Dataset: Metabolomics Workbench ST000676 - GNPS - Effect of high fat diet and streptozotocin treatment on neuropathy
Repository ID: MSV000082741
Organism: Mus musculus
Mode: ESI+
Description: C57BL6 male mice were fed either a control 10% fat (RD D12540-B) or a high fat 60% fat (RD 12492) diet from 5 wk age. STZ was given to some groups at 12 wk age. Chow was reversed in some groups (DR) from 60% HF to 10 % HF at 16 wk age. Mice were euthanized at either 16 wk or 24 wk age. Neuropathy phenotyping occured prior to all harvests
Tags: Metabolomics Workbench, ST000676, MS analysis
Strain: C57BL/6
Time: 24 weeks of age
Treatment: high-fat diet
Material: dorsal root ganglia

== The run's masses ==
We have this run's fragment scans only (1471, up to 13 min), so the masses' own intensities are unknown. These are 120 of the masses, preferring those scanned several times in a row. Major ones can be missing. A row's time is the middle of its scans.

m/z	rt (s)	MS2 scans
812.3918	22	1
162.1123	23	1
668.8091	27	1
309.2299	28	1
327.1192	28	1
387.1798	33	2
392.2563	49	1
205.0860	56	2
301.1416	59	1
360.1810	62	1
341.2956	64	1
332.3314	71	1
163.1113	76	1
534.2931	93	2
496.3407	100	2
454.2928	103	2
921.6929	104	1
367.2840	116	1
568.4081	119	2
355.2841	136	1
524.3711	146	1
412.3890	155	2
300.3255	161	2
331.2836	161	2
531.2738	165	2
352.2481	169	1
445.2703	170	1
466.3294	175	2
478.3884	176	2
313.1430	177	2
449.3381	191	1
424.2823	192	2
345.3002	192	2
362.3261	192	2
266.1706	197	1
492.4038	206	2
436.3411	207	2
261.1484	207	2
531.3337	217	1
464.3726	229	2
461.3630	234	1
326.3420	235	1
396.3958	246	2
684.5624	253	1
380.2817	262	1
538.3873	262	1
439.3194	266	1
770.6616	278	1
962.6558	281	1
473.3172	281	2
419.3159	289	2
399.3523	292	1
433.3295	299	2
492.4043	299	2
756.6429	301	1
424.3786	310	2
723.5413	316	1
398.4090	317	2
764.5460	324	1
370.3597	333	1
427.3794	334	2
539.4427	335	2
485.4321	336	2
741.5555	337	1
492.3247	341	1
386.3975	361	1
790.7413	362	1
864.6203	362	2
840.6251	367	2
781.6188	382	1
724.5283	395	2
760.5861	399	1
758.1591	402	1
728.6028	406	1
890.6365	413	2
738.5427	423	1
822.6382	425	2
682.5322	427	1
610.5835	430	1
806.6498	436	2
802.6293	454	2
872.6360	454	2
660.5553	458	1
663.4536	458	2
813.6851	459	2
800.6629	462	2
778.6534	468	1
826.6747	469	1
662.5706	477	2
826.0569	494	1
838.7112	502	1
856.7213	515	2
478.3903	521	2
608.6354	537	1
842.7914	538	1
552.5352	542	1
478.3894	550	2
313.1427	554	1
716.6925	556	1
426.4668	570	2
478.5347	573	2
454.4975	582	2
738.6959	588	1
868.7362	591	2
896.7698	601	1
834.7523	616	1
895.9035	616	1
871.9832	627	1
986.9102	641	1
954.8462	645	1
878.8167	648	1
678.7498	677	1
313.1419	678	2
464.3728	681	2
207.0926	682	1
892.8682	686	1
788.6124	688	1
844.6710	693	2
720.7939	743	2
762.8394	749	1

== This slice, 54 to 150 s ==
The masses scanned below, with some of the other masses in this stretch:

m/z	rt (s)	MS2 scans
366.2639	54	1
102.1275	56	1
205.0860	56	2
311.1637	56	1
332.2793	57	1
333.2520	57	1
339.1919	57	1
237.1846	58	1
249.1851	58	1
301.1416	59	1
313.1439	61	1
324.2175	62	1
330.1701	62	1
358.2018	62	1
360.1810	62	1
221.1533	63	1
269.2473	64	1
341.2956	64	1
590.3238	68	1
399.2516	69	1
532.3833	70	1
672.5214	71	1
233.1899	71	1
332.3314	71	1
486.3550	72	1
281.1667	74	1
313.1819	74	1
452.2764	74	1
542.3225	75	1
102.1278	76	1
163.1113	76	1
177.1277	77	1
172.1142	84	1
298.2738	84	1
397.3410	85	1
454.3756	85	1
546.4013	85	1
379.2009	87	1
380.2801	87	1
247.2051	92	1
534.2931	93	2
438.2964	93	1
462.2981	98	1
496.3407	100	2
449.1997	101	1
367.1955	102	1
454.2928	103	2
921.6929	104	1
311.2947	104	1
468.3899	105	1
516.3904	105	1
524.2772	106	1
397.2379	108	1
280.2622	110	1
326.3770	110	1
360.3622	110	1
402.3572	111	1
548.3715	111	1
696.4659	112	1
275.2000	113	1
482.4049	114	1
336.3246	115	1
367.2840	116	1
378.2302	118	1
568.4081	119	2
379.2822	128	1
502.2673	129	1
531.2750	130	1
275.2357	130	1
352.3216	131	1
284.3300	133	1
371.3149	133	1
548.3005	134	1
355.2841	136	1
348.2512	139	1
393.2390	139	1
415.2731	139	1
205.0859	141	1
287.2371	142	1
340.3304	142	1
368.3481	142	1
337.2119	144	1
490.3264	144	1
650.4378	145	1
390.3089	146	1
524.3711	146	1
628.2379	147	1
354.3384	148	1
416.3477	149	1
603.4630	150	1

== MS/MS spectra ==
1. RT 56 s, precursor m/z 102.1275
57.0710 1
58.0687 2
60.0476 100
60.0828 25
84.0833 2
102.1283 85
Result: Ion formula probably C6H16N+.

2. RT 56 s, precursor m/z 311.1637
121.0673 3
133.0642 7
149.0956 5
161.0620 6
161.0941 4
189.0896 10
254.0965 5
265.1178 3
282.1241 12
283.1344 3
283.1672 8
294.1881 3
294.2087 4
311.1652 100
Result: Ion formula probably C20H23O3+. A better scan would help confirm this.

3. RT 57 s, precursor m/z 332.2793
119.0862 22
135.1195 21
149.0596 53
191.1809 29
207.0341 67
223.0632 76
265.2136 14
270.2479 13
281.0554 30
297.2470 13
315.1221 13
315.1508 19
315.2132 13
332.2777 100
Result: Ion formula probably C18H38NO4+. A better scan would help confirm this.

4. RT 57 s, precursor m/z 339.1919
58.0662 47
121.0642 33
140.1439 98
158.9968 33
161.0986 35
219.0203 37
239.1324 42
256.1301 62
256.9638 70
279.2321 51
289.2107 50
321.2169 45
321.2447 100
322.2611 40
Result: Fragments with one fitting formula: 140.1439 C9H18N+, 58.0662 C3H8N+. No confident formula. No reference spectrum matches.

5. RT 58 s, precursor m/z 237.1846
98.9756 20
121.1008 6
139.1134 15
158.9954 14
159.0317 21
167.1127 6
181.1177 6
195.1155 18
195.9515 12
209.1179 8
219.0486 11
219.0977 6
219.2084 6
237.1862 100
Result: Fragments with one fitting formula: 121.1008 C9H13+. No confident formula. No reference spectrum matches.

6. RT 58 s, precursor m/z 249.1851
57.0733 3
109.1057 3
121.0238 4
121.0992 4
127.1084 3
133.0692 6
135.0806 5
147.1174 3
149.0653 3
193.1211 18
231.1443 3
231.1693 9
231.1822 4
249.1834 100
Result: Ion C16H25O2+, likely [M+H]+ of C16H24O2; structure open.

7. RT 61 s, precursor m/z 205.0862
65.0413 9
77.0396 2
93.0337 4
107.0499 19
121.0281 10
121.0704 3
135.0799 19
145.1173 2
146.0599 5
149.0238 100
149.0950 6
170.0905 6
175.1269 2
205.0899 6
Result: Ion formula probably C12H13O3+.
Peak formulas, by exact mass:
- 93.0337: C6H5O+ (loss of C6H8O2)
- 107.0499: C7H7O+ (loss of C5H6O2)
- 121.0281: C7H5O2+ (loss of C5H8O)
- 135.0799: C9H11O+ (loss of C3H2O2)
- 149.0238: C8H5O3+ (loss of C4H8)
- 149.0950: C10H13O+ (loss of C2O2)

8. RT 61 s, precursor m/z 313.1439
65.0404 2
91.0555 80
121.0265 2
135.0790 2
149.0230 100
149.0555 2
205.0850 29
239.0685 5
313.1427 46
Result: [M+H]+ of C19H20O4; probably Benzyl butyl phthalate, CCCCOC(=O)c1ccccc1C(=O)OCc1ccccc1 or a near isomer. Class: Benzene and substituted derivatives.
Peak formulas, by exact mass:
- 149.0230: C8H5O3+ (loss of C11H16O)
- 205.0850: C12H13O3+ (loss of C7H8O)
- 239.0685: C15H11O3+ (loss of C4H10O)
- 313.1427: precursor

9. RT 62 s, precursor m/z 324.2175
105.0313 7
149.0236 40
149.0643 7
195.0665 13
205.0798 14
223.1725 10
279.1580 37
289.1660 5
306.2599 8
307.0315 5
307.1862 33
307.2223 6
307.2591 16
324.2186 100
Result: Ion formula probably C18H30NO4+. A better scan would help confirm this.

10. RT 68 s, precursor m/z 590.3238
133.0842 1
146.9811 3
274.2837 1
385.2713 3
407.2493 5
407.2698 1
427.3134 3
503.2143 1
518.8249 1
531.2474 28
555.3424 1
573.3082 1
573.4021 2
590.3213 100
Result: Tentatively the lipid LPC 22:6 (C30H50NO7P, [M+Na]+).
Peak formulas, by exact mass:
- 146.9811: C2H5NaO4P+
- 531.2474: C27H41NaO7P+ (loss of C3H9N)
- 590.3213: precursor

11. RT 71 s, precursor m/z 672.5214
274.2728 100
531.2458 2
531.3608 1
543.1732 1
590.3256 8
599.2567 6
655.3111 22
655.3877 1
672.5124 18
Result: Candidate ion formulas, none certain: C41H70NO6+ 0.11. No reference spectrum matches.

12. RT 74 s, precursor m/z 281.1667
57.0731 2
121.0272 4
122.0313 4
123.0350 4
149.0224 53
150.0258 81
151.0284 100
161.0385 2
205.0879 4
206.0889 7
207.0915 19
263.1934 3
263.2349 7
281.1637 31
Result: Ion formula probably C16H23O4+. What was isolated is the M+2 isotope of that ion.

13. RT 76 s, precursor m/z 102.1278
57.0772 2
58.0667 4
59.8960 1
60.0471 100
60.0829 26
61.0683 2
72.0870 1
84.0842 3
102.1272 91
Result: Ion formula probably C6H16N+.

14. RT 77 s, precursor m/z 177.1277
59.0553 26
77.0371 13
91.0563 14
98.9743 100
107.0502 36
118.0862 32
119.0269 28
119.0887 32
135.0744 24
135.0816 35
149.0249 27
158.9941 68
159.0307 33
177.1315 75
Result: Mass differences fit C3H6 to 135.0816. Fragments with one fitting formula: 107.0502 C7H7O+. No confident formula. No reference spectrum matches.

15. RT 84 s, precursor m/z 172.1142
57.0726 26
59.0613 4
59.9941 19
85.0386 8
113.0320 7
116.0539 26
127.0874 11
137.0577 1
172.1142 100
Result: No confident formula. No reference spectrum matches.

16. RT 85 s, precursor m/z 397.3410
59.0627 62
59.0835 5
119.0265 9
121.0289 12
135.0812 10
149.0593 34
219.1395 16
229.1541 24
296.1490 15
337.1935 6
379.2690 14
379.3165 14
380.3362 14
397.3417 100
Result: Fragments with one fitting formula: 135.0812 C9H11O+. No confident formula. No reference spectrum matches.

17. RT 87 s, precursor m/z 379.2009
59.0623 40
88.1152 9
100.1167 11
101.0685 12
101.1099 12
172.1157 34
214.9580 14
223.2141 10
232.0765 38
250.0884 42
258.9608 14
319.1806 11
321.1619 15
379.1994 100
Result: Ion C23H27N2O3+, likely [M+H]+ of C23H26N2O3; structure open.

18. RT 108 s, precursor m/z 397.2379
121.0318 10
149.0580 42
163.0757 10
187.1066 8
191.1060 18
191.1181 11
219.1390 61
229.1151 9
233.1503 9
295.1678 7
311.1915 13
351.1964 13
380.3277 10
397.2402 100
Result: Ion formula probably C25H33O4+.
Peak formulas, by exact mass:
- 163.0757: C10H11O2+
- 191.1060: C12H15O2+
- 219.1390: C14H19O2+ (loss of C11H14O2)
- 295.1678: C20H23O2+ (loss of C5H10O2)
- 351.1964: C23H27O3+ (loss of C2H6O)
- 397.2402: precursor

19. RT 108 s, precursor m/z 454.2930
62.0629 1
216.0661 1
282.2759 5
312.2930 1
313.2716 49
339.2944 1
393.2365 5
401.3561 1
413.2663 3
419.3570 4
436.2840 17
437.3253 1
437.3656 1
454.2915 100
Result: Tentatively the lipid LPE 16:0 (C21H44NO7P, [M+H]+).
Peak formulas, by exact mass:
- 313.2716: C19H37O3+ (loss of C2H8NO4P)
- 413.2663: C19H42O7P+ (loss of C2H3N)
- 436.2840: C21H43NO6P+ (loss of H2O)
- 454.2915: precursor

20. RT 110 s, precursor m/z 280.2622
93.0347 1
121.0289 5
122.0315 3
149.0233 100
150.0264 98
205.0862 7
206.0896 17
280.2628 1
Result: Ion formula probably C18H34NO+. This ion alone may not settle the call. Much of the strong signal is not assigned to this ion.

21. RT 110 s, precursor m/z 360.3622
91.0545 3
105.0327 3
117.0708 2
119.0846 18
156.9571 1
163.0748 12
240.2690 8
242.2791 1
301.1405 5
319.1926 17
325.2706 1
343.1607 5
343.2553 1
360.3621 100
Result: Tentatively (4-ethylphenyl)methyl-dimethyl-tetradecylazanium, CCCCCCCCCCCCCC[N+](C)(C)Cc1ccc(CC)cc1 or a related isomer (C25H46N, [M]+).

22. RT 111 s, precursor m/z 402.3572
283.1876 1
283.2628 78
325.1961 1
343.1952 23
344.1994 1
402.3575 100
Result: Ion formula probably C23H48NO4+.
Peak formulas, by exact mass:
- 283.2628: C18H35O2+ (loss of C5H13NO2)
- 402.3575: precursor

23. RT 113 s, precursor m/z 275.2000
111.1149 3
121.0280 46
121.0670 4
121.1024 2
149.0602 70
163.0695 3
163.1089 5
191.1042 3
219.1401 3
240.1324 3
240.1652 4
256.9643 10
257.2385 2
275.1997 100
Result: Ion formula probably C18H27O2+. This spectrum alone may not be enough to confirm it.
Peak formulas, by exact mass:
- 121.0280: C7H5O2+ (loss of C11H22)
- 149.0602: C9H9O2+ (loss of C9H18)
- 275.1997: precursor

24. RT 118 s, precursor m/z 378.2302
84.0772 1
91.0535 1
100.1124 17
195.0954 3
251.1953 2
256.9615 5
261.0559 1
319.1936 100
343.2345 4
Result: Ion formula probably C21H32NO5+. Possibly formed in the source.

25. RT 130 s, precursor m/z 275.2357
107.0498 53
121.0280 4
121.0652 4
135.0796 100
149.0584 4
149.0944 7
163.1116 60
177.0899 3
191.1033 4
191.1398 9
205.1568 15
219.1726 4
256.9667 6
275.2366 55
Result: Candidate ion formulas, none certain: C19H31O+ 0.67. If C19H31O+: assigned ions: 163.1116 C11H15O+, 135.0796 C9H11O+, 121.0652 C8H9O+, 107.0498 C7H7O+. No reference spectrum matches.

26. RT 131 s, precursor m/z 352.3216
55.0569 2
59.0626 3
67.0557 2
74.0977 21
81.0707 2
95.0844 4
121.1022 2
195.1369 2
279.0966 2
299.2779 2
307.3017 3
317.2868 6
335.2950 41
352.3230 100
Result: Ion formula probably C22H42NO2+. A better scan would help confirm this.
Peak formulas, by exact mass:
- 81.0707: C6H9+
- 95.0844: C7H11+
- 121.1022: C9H13+
- 195.1369: C12H19O2+ (loss of C10H23N)
- 307.3017: C21H39O+ (loss of CH3NO)
- 335.2950: C22H39O2+ (loss of NH3)
- 352.3230: precursor

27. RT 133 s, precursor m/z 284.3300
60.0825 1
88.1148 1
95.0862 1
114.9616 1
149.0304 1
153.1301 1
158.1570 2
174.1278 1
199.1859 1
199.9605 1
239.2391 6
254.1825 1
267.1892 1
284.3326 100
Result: No confident formula. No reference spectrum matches.

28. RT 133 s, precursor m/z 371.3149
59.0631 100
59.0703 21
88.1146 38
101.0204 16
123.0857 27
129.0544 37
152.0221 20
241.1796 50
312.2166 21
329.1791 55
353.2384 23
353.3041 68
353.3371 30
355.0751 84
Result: Ion formula probably C22H43O4+. A better scan would help confirm this.

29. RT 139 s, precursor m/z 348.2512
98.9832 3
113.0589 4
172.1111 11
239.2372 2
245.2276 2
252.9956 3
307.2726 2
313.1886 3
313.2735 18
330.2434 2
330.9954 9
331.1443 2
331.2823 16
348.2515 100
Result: Ion formula probably C19H35NNaO3+. This ion alone may not settle the call.

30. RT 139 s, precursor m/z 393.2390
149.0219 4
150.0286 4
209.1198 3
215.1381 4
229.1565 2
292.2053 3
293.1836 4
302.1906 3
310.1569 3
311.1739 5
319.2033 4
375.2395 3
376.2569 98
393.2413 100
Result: Ion formula probably C21H38KO4+. This ion alone may not settle the call.

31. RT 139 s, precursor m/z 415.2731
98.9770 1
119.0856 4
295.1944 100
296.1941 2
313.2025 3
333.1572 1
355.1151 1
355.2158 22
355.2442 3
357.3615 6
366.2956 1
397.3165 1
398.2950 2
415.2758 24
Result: Ion formula probably C24H38NaO4+. What was isolated is the M+2 isotope of that ion.

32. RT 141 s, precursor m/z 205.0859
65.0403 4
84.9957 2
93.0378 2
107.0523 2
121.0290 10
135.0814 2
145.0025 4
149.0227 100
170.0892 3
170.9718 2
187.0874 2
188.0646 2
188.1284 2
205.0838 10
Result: [M+H-H2O]+ of C12H14O4; probably Monobutyl phthalate, CCCCOC(=O)c1ccccc1C(=O)O or a near isomer. Class: Benzene and substituted derivatives.
Candidates for C12H14O4 [M+H-H2O]+, with the chance of each:
- 0.38 Monobutyl phthalate, CCCCOC(=O)c1ccccc1C(=O)O
- 0.62 other
Peak formulas, by exact mass:
- 121.0290: C7H5O2+ (loss of C5H8O)
- 149.0227: C8H5O3+ (loss of C4H8)
- 205.0838: precursor

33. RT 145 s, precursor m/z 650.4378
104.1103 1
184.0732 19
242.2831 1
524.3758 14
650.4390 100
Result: Likely the lipid PC 25:1;O (C33H64NO9P, [M+H]+).
Peak formulas, by exact mass:
- 184.0732: C5H15NO4P+
- 650.4390: precursor

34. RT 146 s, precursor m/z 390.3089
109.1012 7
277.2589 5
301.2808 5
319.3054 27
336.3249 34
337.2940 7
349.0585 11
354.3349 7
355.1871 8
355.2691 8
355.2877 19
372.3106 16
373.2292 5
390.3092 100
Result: Fragments with one fitting formula: 109.1012 C8H13+. No confident formula. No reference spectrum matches.

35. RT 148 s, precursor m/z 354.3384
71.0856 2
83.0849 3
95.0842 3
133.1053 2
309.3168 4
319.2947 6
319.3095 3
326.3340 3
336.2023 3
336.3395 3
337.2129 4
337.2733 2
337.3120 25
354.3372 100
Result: The ion is C22H44NO2+. A better scan would help confirm this.
Peak formulas, by exact mass:
- 71.0856: C5H11+
- 83.0849: C6H11+
- 309.3168: C21H41O+ (loss of CH3NO)
- 337.3120: C22H41O2+ (loss of NH3)
- 354.3372: precursor

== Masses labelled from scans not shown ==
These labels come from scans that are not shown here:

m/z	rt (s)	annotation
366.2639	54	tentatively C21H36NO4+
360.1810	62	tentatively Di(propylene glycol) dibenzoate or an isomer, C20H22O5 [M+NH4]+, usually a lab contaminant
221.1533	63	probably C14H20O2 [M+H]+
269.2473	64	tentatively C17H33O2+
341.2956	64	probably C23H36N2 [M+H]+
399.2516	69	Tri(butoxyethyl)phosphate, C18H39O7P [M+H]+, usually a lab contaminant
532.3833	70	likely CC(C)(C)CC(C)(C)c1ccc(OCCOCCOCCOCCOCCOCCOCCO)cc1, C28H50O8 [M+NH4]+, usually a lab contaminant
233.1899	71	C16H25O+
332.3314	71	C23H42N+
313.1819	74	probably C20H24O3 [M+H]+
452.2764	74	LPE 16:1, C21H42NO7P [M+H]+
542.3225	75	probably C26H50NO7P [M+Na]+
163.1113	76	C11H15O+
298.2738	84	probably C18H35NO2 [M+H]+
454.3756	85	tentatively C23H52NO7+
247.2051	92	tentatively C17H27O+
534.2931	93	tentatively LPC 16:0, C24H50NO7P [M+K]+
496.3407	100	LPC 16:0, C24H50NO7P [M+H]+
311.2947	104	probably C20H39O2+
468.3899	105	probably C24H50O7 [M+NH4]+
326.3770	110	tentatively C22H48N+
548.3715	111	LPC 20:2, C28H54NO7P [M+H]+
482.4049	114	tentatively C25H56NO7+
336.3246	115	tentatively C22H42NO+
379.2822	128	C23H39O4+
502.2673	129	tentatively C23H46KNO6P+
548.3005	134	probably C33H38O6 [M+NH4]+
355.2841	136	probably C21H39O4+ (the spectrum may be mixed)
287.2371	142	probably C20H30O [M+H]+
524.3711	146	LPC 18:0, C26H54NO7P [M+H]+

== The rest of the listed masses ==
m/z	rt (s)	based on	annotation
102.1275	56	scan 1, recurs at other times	tentatively C6H16N+ (perhaps background, or a peak's tail)
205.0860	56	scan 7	tentatively C12H13O3+
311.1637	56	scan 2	tentatively C20H23O3+
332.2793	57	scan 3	tentatively C18H38NO4+
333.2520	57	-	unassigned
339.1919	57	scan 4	unassigned
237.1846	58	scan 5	unassigned
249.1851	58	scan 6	probably C16H24O2 [M+H]+
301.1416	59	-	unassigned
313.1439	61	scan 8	likely Benzyl butyl phthalate or an isomer, C19H20O4 [M+H]+, usually a lab contaminant
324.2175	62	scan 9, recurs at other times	tentatively C18H30NO4+ (perhaps background, or a peak's tail)
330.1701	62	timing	probably [M+NH4]+ of the molecule that gives 313.1439 (likely Benzyl butyl phthalate or an isomer), usually a lab contaminant
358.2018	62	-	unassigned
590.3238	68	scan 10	tentatively LPC 22:6, C30H50NO7P [M+Na]+
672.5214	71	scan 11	unassigned
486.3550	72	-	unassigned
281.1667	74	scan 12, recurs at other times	perhaps an isotope peak of C16H23O4+ (perhaps background, or a peak's tail)
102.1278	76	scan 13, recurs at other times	tentatively C6H16N+ (perhaps background, or a peak's tail)
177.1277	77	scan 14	unassigned
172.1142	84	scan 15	unassigned
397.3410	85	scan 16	unassigned
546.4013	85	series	probably an ethoxylated polymer, in a series 44.026 Da apart in neutral mass
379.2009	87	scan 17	probably C23H26N2O3 [M+H]+
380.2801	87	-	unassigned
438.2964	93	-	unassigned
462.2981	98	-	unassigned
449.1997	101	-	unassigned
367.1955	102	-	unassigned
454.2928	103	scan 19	tentatively LPE 16:0, C21H44NO7P [M+H]+
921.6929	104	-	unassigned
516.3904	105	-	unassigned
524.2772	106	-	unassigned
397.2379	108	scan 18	tentatively C25H33O4+
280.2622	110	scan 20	tentatively C18H34NO+ (the spectrum may be mixed)
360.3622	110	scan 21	tentatively (4-ethylphenyl)methyl-dimethyl-tetradecylazanium or an isomer, C25H46N [M]+, usually a lab contaminant
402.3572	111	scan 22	tentatively C23H48NO4+
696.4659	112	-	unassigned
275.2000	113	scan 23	tentatively C18H27O2+
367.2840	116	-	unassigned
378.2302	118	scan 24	tentatively C21H32NO5+
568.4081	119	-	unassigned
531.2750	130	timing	probably [M+H]+ of the molecule that gives 548.3005 (C33H38O6)
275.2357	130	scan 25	unassigned
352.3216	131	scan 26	tentatively C22H42NO2+
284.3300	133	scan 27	unassigned
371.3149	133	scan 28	tentatively C22H43O4+
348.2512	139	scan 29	tentatively C19H35NNaO3+
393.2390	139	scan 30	tentatively C21H38KO4+
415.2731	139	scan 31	perhaps an isotope peak of C24H38NaO4+
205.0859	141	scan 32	likely Monobutyl phthalate or an isomer, C12H14O4 [M+H-H2O]+, usually a lab contaminant
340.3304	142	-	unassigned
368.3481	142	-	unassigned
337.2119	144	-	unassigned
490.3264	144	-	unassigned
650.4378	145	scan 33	likely PC 25:1;O, C33H64NO9P [M+H]+
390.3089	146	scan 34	unassigned
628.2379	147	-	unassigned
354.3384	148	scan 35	probably C22H44NO2+
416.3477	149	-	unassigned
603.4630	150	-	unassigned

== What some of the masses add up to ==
- At 61 s, 2 masses probably come from one molecule, likely Benzyl butyl phthalate or an isomer (C19H20O4), usually a lab contaminant: 313.1439 [M+H]+ and 330.1701 [M+NH4]+.
- At 134 s, 2 masses probably come from one molecule, C33H38O6: 548.3005 [M+NH4]+ and 531.2750 [M+H]+.